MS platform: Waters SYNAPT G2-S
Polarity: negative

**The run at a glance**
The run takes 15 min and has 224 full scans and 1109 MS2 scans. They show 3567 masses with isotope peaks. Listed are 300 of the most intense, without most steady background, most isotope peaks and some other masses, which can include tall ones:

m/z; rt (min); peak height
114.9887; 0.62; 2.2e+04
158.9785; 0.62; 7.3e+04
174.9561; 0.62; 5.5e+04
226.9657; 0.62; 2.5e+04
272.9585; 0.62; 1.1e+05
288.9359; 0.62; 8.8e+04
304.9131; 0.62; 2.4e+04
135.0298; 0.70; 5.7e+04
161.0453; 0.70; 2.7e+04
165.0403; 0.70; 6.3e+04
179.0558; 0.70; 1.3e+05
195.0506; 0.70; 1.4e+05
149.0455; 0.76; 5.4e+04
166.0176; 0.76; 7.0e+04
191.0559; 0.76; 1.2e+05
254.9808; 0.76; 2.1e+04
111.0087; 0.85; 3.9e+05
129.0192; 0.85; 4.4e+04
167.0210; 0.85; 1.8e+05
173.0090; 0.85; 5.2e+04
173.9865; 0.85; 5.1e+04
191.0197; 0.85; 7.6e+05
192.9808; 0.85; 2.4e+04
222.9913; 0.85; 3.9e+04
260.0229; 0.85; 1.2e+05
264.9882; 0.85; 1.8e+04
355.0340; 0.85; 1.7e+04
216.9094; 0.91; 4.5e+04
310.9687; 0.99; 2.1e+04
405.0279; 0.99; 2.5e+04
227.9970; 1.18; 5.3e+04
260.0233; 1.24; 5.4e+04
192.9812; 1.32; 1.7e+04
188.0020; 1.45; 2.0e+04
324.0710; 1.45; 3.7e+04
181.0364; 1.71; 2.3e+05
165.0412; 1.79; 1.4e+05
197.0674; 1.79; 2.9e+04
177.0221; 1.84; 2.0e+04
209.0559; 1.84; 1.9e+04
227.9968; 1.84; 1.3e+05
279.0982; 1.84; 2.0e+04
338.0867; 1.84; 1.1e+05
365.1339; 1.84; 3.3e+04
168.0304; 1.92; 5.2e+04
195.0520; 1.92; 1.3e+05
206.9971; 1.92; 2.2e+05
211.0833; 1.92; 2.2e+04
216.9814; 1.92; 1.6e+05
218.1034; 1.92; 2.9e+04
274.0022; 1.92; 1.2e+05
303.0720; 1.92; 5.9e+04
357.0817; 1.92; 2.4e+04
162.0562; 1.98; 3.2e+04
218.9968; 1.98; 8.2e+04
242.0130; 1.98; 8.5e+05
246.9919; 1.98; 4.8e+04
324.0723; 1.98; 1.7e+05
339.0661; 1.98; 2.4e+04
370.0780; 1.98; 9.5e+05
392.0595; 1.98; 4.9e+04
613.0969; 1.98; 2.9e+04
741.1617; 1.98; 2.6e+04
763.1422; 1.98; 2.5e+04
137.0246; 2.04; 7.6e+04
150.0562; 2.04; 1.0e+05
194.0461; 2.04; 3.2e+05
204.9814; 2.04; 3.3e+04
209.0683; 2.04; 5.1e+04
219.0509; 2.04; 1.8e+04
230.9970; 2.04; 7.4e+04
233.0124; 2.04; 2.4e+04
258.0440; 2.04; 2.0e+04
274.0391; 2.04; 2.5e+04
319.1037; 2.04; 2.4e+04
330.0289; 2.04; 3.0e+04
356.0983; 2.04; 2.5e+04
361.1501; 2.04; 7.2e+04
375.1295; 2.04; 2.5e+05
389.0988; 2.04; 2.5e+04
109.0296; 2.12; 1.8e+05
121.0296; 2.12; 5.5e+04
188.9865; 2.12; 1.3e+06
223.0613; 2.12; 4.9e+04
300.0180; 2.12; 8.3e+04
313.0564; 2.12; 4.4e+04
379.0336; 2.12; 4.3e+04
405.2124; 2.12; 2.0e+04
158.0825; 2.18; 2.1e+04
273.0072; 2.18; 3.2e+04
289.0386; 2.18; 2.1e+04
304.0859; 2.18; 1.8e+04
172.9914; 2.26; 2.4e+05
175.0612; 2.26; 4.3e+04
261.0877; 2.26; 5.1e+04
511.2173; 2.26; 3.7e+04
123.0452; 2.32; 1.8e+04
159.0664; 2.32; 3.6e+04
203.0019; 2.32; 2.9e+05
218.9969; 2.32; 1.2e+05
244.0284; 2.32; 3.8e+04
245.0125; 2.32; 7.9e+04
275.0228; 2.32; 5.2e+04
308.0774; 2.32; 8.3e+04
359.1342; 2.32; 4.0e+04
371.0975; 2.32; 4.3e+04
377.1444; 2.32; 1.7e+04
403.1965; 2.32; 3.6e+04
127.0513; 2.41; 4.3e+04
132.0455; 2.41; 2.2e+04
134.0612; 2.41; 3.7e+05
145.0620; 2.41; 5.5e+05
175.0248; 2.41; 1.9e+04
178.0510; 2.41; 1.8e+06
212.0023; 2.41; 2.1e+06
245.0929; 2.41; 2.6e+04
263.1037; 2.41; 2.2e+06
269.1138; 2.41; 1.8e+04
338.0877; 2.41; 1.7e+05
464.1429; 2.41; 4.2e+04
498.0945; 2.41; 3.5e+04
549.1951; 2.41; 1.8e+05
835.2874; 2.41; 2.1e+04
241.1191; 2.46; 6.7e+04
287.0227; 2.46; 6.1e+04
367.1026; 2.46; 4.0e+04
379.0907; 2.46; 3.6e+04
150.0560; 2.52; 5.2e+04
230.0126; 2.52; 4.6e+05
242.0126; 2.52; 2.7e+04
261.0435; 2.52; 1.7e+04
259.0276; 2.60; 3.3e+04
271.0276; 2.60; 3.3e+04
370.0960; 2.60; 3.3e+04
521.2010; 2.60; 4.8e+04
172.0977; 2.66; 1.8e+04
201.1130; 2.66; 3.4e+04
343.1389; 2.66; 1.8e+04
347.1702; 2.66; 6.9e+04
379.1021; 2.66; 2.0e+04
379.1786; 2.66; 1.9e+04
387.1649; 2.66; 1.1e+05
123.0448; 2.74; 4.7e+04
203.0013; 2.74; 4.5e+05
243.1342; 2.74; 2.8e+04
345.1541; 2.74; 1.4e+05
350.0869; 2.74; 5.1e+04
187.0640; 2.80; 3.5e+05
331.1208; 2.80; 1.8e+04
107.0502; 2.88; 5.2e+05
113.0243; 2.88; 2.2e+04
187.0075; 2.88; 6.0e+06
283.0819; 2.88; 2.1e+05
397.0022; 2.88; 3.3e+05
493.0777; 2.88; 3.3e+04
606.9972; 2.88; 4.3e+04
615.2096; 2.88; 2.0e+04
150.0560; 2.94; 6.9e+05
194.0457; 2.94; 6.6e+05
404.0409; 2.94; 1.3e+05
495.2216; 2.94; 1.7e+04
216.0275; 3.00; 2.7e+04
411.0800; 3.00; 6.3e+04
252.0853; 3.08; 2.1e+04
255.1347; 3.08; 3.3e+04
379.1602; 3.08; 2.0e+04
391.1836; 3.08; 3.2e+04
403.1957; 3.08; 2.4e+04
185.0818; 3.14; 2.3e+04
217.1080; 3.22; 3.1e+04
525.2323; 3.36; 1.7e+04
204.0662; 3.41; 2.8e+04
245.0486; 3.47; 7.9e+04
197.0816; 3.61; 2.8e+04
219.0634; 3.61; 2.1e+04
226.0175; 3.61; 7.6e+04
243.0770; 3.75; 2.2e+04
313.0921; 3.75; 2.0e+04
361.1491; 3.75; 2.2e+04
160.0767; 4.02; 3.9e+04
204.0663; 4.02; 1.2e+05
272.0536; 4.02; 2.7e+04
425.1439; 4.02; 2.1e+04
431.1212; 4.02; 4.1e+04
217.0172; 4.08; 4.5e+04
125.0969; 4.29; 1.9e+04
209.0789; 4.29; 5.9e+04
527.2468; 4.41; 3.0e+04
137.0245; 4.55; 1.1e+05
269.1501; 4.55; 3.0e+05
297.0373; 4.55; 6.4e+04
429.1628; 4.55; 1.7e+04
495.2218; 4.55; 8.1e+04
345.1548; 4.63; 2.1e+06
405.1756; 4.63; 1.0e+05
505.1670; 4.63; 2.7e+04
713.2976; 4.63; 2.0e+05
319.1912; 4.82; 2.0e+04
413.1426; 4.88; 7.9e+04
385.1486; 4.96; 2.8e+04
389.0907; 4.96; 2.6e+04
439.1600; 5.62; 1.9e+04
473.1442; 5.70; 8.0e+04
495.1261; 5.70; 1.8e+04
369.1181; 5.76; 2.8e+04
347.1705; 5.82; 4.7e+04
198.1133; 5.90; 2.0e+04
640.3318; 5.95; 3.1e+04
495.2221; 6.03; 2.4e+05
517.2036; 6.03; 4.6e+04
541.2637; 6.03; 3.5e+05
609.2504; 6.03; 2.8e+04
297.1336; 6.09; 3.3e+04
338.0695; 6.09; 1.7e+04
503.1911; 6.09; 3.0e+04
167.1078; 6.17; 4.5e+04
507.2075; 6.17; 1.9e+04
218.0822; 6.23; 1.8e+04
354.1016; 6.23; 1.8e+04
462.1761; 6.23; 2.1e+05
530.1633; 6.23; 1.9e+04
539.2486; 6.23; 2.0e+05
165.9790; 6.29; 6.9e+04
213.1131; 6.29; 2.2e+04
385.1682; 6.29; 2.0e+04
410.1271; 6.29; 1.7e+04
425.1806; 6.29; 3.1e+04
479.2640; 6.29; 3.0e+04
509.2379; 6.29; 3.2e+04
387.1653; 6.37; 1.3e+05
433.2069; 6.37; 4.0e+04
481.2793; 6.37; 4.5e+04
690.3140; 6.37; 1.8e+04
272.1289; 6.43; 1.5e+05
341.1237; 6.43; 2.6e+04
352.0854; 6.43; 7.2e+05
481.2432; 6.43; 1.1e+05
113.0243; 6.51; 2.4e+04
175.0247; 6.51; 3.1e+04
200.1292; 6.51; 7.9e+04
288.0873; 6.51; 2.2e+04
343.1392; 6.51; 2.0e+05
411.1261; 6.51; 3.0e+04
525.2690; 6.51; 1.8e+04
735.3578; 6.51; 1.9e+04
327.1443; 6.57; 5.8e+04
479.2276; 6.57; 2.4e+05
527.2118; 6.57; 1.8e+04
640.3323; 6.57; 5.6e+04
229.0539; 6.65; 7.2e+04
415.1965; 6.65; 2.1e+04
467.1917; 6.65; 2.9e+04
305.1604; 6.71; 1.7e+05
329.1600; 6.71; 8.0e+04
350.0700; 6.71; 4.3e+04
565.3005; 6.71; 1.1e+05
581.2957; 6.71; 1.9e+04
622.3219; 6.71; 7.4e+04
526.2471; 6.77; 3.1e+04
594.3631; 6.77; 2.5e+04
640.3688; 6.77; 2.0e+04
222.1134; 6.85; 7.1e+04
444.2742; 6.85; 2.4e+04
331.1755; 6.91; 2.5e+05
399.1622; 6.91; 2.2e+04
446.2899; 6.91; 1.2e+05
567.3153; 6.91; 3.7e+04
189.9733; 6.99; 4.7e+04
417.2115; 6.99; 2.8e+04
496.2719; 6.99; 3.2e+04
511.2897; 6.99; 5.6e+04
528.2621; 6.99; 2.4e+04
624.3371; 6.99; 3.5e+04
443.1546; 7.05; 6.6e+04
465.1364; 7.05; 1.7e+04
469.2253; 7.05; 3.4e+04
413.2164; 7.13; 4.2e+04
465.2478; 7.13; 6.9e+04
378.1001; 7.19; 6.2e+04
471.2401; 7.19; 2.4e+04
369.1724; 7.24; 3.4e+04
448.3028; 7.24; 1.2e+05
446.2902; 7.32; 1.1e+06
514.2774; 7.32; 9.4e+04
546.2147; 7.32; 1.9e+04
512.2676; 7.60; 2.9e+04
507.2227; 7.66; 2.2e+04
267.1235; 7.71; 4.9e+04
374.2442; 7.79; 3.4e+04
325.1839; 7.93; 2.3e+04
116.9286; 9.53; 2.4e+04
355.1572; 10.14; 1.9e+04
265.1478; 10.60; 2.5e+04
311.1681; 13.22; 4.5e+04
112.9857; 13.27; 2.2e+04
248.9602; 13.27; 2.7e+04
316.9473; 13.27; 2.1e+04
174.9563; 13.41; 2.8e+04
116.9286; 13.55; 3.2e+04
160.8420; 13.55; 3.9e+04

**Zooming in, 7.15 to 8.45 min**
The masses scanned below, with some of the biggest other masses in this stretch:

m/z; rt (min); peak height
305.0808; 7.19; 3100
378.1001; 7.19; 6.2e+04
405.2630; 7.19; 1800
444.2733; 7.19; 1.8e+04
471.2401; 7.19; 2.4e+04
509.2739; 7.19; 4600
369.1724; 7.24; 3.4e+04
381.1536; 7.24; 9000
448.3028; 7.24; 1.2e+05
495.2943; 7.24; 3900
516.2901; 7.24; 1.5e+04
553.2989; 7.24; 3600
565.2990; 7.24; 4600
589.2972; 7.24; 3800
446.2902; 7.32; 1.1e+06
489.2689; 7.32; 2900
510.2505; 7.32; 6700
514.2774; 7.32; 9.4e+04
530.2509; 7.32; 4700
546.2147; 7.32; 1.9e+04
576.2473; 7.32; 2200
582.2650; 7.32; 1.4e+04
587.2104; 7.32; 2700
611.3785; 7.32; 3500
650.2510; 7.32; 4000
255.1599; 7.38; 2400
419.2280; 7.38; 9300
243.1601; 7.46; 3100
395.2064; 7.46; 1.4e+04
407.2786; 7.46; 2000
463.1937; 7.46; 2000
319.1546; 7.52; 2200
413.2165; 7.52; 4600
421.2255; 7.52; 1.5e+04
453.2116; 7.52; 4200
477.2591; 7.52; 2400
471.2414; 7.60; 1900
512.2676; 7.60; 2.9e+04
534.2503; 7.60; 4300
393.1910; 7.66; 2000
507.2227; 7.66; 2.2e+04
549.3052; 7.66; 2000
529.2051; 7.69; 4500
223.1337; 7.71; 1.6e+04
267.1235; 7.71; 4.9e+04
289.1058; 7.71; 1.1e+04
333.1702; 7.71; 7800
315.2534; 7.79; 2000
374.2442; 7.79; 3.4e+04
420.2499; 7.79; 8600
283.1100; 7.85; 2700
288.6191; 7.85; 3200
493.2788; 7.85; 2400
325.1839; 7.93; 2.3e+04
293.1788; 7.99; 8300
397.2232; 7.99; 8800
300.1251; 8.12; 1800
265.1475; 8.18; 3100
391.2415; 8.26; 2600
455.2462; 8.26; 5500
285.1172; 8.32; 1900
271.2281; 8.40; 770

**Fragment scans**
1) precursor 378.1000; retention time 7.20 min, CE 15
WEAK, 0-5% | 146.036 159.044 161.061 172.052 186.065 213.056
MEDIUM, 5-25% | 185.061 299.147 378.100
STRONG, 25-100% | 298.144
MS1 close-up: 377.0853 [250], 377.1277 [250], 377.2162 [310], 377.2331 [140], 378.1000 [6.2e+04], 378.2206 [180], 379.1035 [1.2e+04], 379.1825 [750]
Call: C18H20NO6S-; most likely C18H21NO6S as [M-H]-. No structure assigned.
Annotated peaks:
- 378.100 = C18H20NO6S- precursor
- 298.144 = C18H20NO3- (loss of SO3)
- 185.061 = C12H9O2-

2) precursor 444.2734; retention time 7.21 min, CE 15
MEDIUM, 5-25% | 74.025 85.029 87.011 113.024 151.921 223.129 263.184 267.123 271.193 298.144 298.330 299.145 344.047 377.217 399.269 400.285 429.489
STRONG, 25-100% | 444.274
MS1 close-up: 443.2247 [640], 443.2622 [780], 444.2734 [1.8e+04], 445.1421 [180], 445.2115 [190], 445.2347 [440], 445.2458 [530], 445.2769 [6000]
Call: Losses from the precursor: CO2 to 400.285.

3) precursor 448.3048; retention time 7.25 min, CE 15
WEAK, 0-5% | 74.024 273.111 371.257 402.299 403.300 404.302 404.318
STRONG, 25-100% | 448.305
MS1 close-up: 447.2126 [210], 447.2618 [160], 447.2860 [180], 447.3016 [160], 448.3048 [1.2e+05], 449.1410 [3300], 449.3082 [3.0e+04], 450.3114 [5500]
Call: Ion formula C26H42NO5-; adduct and structure open. Likely class: Steroids and steroid derivatives.
Annotated peaks:
- 448.305 = C26H42NO5- precursor
- 404.318 = C25H42NO3- (loss of CO2)
- 402.299 = C25H40NO3- (loss of CH2O2)
- 371.257 = C24H35O3- (loss of C2H7NO2)
- 74.024 = C2H4NO2-

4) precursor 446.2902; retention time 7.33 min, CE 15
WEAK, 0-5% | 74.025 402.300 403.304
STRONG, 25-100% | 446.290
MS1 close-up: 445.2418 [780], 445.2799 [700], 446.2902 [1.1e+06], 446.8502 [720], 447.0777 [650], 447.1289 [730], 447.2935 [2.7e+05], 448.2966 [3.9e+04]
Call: C26H40NO5-; most likely C26H41NO5 as [M-H]-. No structure assigned. Likely class: Steroids and steroid derivatives.
Annotated peaks:
- 446.290 = C26H40NO5- precursor
- 402.300 = C25H40NO3- (loss of CO2)
- 74.025 = C2H4NO2-
Chance of each structure for C26H41NO5 [M-H]-:
- 7-oxo-glycolithocholate, CC(CCC(=O)NCC(=O)O)C1CCC2C3C(=O)CC4CC(O)CCC4(C)C3CCC12C: 8%
- CC(CCC(=O)NCC(=O)O)C1CCC2C3CCC4CC(=O)CCC4(C)C3CC(O)C12C (in silico): 3%
- not listed: 89%

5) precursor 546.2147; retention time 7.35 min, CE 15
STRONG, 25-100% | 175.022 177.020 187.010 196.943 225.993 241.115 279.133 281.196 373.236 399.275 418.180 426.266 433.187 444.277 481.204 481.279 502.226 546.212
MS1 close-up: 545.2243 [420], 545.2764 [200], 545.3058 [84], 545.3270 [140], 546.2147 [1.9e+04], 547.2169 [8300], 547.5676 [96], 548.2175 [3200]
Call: Losses from the precursor: CO2 to 502.226.

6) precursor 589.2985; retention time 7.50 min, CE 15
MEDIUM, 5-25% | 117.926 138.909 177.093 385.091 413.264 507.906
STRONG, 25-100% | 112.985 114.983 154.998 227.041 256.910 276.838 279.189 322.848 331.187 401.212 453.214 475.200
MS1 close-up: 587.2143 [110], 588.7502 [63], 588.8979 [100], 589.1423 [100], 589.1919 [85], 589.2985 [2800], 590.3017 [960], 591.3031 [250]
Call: Ion formula C30H46NaO10-; adduct and structure open. Another ion of the same compound would help confirm this. Some main peaks are unassigned, so the spectrum may be mixed.

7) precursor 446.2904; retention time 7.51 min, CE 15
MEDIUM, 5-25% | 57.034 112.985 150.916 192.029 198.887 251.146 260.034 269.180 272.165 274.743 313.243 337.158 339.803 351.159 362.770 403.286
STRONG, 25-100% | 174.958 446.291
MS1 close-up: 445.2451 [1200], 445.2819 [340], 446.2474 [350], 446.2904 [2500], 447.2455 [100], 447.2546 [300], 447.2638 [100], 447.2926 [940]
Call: Ion formula C26H40NO5-; adduct and structure open. This scan alone may not settle the call.

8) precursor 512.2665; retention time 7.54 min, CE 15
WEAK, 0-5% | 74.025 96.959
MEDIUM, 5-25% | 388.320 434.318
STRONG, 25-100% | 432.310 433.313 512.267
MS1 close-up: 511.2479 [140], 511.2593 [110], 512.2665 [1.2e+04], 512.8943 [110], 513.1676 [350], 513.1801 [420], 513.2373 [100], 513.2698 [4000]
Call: Ion formula C26H42NO7S-; adduct and structure open. Likely class: Steroids and steroid derivatives.
Annotated peaks:
- 512.267 = C26H42NO7S- precursor
- 432.310 = C26H42NO4- (loss of SO3)
- 388.320 = C25H42NO2-

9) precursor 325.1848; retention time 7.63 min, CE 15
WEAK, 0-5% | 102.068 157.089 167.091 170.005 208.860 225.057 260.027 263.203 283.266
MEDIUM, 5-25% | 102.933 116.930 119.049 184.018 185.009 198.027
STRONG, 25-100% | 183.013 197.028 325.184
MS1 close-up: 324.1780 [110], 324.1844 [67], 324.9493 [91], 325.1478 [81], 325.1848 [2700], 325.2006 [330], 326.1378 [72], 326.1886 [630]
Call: C18H29O3S-; most likely C18H30O3S as [M-H]-. No structure assigned. Likely class: Benzene and substituted derivatives.
Annotated peaks:
- 325.184 = C18H29O3S- precursor
- 263.203 = C17H27O2- (loss of CH2OS)
- 197.028 = C9H9O3S-
- 183.013 = C8H7O3S-
- 119.049 = C8H7O-
Chance of each structure for C18H30O3S [M-H]-:
- 4-dodecan-6-ylbenzenesulfonic acid, CCCCCCC(CCCCC)c1ccc(S(=O)(=O)O)cc1: 24%
- 4-dodecan-3-ylbenzenesulfonic acid, CCCCCCCCCC(CC)c1ccc(S(=O)(=O)O)cc1: 13%
- 4-dodecan-5-ylbenzenesulfonic acid, CCCCCCCC(CCCC)c1ccc(S(=O)(=O)O)cc1: 11%
- Dodecylbenzenesulfonic acid, CCCCCCCCCCCCc1ccc(S(=O)(=O)O)cc1: 5%
- 4-dodecan-4-ylbenzenesulfonic acid, CCCCCCCCC(CCC)c1ccc(S(=O)(=O)O)cc1: 4%
- not listed: 43%

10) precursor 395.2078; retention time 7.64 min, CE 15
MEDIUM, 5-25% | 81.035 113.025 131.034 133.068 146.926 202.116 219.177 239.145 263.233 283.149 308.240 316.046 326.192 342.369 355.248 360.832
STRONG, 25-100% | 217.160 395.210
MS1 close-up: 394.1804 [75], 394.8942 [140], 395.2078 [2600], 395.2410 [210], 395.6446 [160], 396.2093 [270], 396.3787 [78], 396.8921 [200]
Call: Best ion formula, uncertain: C21H31O7-. This scan alone may not settle the call. Some main peaks are unassigned, so the spectrum may be mixed.

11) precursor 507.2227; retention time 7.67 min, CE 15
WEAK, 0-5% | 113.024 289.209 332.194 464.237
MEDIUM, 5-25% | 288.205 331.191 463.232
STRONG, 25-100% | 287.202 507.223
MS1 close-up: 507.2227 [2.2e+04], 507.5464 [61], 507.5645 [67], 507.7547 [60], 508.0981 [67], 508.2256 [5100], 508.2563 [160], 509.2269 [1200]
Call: C26H35O10-; most likely C26H36O10 as [M-H]-. No structure assigned.
Annotated peaks:
- 507.223 = C26H35O10- precursor
- 463.232 = C25H35O8- (loss of CO2)
- 331.191 = C20H27O4-
- 287.202 = C19H27O2-

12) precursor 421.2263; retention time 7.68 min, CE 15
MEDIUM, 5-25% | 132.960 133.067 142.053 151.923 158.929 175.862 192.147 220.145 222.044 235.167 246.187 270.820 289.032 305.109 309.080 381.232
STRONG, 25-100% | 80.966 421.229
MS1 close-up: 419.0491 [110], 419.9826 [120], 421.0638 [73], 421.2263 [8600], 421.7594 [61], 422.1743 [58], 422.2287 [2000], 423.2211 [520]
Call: C20H37O7S-; most likely C20H38O7S as [M-H]-. No structure assigned.

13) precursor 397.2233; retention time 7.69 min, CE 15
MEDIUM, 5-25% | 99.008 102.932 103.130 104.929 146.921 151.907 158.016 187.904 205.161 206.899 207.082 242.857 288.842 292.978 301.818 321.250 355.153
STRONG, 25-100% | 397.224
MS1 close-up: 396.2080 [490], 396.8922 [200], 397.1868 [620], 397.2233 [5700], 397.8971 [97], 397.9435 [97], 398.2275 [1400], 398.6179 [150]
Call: Best ion formula, uncertain: C21H33O7-. This scan alone may not settle the call.

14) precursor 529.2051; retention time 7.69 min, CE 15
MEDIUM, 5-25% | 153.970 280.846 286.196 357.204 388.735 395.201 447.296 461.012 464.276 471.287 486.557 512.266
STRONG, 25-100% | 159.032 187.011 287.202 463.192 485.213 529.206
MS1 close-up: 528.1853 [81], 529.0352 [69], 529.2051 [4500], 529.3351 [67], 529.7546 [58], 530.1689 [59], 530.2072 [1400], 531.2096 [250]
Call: Ion formula C26H34NaO10-; adduct and structure open. Another ion of the same compound would help confirm this.

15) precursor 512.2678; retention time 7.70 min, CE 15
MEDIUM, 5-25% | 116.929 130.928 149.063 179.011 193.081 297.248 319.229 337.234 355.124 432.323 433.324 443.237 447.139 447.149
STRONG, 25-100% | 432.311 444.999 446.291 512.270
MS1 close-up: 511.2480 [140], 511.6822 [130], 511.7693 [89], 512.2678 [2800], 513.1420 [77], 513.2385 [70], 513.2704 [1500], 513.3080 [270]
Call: Best ion formula, uncertain: C26H42NO7S-. Likely class: Steroids and steroid derivatives.
Annotated peaks:
- 512.270 = C26H42NO7S- precursor
- 446.291 = C26H40NO5- (loss of H2O2S)
- 432.311 = C26H42NO4- (loss of SO3)
- 355.124 = C17H23O6S-
- 149.063 = C6H13O2S-

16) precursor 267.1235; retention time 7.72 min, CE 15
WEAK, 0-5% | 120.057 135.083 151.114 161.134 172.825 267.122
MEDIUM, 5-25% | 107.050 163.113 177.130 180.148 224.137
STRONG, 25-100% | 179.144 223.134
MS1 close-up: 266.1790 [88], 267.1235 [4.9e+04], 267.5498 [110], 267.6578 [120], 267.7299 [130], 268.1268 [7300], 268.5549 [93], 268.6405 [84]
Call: C14H19O5-; most likely C14H20O5 as [M-H]-. No structure assigned.
Annotated peaks:
- 267.122 = C14H19O5- precursor
- 223.134 = C13H19O3- (loss of CO2)
- 179.144 = C12H19O- (loss of C2O4)
- 163.113 = C11H15O-
- 161.134 = C12H17-
- 151.114 = C10H15O-
- 107.050 = C7H7O-
Chance of each structure for C14H20O5 [M-H]-:
- CCCCCc1oc(CCC(=O)O)c(C(=O)O)c1C: 45%
- 2-(2-carboxyethyl)-4,5-dipropylfuran-3-carboxylic acid, CCCc1oc(CCC(=O)O)c(C(=O)O)c1CCC: 4%
- not listed: 51%

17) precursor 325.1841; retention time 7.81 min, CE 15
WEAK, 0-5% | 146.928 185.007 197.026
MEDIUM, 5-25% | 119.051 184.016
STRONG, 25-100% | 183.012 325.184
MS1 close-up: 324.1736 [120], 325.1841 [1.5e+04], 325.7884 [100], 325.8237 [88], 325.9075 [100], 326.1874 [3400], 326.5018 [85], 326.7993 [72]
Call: Tentatively 4-dodecan-6-ylbenzenesulfonic acid, CCCCCCC(CCCCC)c1ccc(S(=O)(=O)O)cc1 or a related isomer (C18H30O3S, [M-H]-). Likely class: Benzene and substituted derivatives.
Annotated peaks:
- 325.184 = C18H29O3S- precursor
- 183.012 = C8H7O3S-
- 119.051 = C8H7O-

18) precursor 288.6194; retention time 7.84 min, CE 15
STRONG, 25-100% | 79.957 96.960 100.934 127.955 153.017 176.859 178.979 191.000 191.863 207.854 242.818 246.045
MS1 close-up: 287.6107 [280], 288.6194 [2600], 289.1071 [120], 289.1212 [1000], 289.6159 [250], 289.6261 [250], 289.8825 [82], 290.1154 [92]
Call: Reads as multiply charged ion. Another ion of the same compound would help confirm this.

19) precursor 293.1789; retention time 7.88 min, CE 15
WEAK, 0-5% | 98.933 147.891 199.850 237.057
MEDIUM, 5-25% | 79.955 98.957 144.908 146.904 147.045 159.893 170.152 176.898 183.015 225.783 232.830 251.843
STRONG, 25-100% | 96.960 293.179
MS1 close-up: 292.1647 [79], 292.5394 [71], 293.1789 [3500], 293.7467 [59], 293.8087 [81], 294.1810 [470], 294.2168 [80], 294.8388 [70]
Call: Tentatively Myristyl sulfate, CCCCCCCCCCCCCCOS(=O)(=O)O or a related isomer (C14H30O4S, [M-H]-).

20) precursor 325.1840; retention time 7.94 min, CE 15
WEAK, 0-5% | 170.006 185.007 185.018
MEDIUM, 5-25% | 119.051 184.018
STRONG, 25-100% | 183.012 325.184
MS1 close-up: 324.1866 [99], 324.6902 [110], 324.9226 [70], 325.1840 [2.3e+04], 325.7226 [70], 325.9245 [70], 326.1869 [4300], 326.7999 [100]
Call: C18H29O3S-; most likely C18H30O3S as [M-H]-. No structure assigned. Likely class: Benzene and substituted derivatives.
Annotated peaks:
- 325.184 = C18H29O3S- precursor
- 183.012 = C8H7O3S-
- 119.051 = C8H7O-
Chance of each structure for C18H30O3S [M-H]-:
- 4-dodecan-6-ylbenzenesulfonic acid, CCCCCCC(CCCCC)c1ccc(S(=O)(=O)O)cc1: 24%
- 4-dodecan-3-ylbenzenesulfonic acid, CCCCCCCCCC(CC)c1ccc(S(=O)(=O)O)cc1: 13%
- 4-dodecan-5-ylbenzenesulfonic acid, CCCCCCCC(CCCC)c1ccc(S(=O)(=O)O)cc1: 11%
- Dodecylbenzenesulfonic acid, CCCCCCCCCCCCc1ccc(S(=O)(=O)O)cc1: 5%
- 4-dodecan-4-ylbenzenesulfonic acid, CCCCCCCCC(CCC)c1ccc(S(=O)(=O)O)cc1: 4%
- not listed: 43%

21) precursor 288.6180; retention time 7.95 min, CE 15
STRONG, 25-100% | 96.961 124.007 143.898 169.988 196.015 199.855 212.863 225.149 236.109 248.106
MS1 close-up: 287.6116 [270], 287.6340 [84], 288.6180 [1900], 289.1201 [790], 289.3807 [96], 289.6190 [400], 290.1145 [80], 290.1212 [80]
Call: Reads as multiply charged ion. Another ion of the same compound would help confirm this.

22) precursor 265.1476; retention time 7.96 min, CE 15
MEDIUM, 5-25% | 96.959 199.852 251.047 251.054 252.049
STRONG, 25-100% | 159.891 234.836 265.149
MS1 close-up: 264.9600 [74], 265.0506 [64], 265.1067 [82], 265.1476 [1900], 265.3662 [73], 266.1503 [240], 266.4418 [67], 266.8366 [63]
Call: Best ion formula, uncertain: C12H25O4S-. This scan alone may not settle the call.

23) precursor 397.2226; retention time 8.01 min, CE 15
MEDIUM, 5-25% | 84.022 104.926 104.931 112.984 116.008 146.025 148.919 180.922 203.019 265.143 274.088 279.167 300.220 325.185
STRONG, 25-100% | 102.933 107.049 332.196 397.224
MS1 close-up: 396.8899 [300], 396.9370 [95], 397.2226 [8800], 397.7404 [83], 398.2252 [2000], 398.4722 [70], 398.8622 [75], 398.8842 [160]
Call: Best ion formula, uncertain: C21H33O7-. Some main peaks are unassigned, so the spectrum may be mixed.

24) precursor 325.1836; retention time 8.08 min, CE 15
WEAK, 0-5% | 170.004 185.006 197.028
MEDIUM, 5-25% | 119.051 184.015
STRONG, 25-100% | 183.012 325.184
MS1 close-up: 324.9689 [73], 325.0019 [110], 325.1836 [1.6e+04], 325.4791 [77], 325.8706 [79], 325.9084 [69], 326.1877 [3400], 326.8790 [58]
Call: C18H29O3S-; most likely C18H30O3S as [M-H]-. No structure assigned. Likely class: Benzene and substituted derivatives.
Annotated peaks:
- 325.184 = C18H29O3S- precursor
- 183.012 = C8H7O3S-
- 119.051 = C8H7O-
Chance of each structure for C18H30O3S [M-H]-:
- 4-dodecan-6-ylbenzenesulfonic acid, CCCCCCC(CCCCC)c1ccc(S(=O)(=O)O)cc1: 24%
- 4-dodecan-3-ylbenzenesulfonic acid, CCCCCCCCCC(CC)c1ccc(S(=O)(=O)O)cc1: 13%
- 4-dodecan-5-ylbenzenesulfonic acid, CCCCCCCC(CCCC)c1ccc(S(=O)(=O)O)cc1: 11%
- Dodecylbenzenesulfonic acid, CCCCCCCCCCCCc1ccc(S(=O)(=O)O)cc1: 5%
- 4-dodecan-4-ylbenzenesulfonic acid, CCCCCCCCC(CCC)c1ccc(S(=O)(=O)O)cc1: 4%
- not listed: 43%

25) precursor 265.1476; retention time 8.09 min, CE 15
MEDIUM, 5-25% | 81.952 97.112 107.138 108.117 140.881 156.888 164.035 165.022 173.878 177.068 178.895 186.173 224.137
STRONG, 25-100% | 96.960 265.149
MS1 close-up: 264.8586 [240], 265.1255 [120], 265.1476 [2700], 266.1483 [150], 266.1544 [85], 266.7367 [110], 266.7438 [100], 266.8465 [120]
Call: Best ion formula, uncertain: C12H25O4S-. This scan alone may not settle the call.

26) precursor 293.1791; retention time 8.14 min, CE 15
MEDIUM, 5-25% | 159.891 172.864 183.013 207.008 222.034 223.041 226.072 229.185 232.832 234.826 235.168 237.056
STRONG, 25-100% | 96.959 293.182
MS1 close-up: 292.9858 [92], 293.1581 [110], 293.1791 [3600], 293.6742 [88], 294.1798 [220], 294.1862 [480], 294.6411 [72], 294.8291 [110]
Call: C14H29O4S-; most likely C14H30O4S as [M-H]-. No structure assigned.

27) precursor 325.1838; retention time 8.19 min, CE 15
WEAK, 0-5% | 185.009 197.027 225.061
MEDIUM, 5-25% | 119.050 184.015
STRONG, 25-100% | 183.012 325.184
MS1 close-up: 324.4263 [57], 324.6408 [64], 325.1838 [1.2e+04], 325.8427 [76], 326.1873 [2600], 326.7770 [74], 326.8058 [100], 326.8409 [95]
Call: C18H29O3S-; most likely C18H30O3S as [M-H]-. No structure assigned. Likely class: Benzene and substituted derivatives.
Annotated peaks:
- 325.184 = C18H29O3S- precursor
- 183.012 = C8H7O3S-
- 119.050 = C8H7O-
Chance of each structure for C18H30O3S [M-H]-:
- 4-dodecan-6-ylbenzenesulfonic acid, CCCCCCC(CCCCC)c1ccc(S(=O)(=O)O)cc1: 24%
- 4-dodecan-3-ylbenzenesulfonic acid, CCCCCCCCCC(CC)c1ccc(S(=O)(=O)O)cc1: 13%
- 4-dodecan-5-ylbenzenesulfonic acid, CCCCCCCC(CCCC)c1ccc(S(=O)(=O)O)cc1: 11%
- Dodecylbenzenesulfonic acid, CCCCCCCCCCCCc1ccc(S(=O)(=O)O)cc1: 5%
- 4-dodecan-4-ylbenzenesulfonic acid, CCCCCCCCC(CCC)c1ccc(S(=O)(=O)O)cc1: 4%
- not listed: 43%

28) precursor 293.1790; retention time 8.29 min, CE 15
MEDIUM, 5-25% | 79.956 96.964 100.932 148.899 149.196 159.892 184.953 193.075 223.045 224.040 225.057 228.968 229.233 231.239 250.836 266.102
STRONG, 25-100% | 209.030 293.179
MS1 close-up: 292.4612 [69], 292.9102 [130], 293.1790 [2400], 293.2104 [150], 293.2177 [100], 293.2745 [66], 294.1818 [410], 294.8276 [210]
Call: Best ion formula, uncertain: C14H29O4S-. Some main peaks are unassigned, so the spectrum may be mixed.

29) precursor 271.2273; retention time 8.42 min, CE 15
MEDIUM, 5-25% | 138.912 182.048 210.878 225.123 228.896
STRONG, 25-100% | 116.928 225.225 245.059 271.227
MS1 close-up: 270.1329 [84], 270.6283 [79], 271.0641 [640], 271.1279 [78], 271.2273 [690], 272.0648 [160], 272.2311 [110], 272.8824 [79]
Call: Best ion formula, uncertain: C16H31O3-. Some main peaks are unassigned, so the spectrum may be mixed. The spectrum may be mixed.

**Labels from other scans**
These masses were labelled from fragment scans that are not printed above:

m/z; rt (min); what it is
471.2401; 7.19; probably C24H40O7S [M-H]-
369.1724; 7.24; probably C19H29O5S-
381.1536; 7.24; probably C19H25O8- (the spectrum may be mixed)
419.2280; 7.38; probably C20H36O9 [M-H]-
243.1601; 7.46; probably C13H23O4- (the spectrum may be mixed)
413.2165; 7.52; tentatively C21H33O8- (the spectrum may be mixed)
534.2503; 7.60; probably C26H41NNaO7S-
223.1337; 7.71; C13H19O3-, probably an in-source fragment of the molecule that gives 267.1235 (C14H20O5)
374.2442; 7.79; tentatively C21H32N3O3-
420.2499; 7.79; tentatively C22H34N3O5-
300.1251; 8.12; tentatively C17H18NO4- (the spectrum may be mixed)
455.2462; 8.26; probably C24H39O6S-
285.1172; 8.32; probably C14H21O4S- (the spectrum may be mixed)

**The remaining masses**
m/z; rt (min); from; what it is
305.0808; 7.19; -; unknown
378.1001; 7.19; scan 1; probably C18H21NO6S [M-H]-
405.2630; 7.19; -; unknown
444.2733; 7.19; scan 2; unknown
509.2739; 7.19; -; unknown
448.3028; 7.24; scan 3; C26H42NO5-
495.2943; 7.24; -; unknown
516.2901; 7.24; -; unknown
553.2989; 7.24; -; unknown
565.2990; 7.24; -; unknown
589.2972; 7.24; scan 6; probably C30H46NaO10- (the spectrum may be mixed)
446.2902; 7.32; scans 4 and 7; probably C26H41NO5 [M-H]-
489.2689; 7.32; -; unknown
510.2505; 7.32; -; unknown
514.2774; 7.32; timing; probably [M-H+HCOONa]- of the molecule that gives 446.2902 (C26H41NO5)
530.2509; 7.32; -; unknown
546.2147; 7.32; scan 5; unknown
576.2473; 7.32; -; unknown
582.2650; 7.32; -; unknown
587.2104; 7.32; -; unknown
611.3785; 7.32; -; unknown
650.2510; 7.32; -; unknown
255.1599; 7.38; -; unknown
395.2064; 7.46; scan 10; tentatively C21H31O7- (the spectrum may be mixed)
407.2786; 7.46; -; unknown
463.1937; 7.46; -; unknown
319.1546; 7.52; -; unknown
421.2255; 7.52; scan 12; probably C20H38O7S [M-H]-
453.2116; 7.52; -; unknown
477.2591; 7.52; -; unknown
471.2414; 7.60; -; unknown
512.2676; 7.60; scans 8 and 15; C26H42NO7S-
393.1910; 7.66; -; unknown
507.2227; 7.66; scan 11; probably C26H36O10 [M-H]-
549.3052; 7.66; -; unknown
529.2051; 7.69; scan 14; probably C26H34NaO10-
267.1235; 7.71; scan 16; probably C14H20O5 [M-H]-
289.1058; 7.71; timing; probably [M+Na-2H]- of the molecule that gives 267.1235 (C14H20O5)
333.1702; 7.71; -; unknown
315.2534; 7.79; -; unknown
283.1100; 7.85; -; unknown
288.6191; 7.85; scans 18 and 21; probably a multiply charged ion
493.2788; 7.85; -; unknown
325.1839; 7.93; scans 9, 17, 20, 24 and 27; tentatively 4-dodecan-6-ylbenzenesulfonic acid or an isomer, C18H30O3S [M-H]-, usually a lab contaminant
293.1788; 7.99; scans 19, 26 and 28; tentatively Myristyl sulfate or an isomer, C14H30O4S [M-H]-, usually a lab contaminant
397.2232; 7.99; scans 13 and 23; tentatively C21H33O7-
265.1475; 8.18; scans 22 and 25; tentatively C12H25O4S-
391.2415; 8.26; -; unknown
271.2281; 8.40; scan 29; tentatively C16H31O3- (the spectrum may be mixed)

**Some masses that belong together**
- At 7.32 min, 2 masses probably come from one molecule, C26H41NO5: 446.2902 [M-H]- and 514.2774 [M-H+HCOONa]-.
- At 7.71 min, 3 masses probably come from one molecule, C14H20O5: 267.1235 [M-H]-, 289.1058 [M+Na-2H]- and 223.1337 fragment.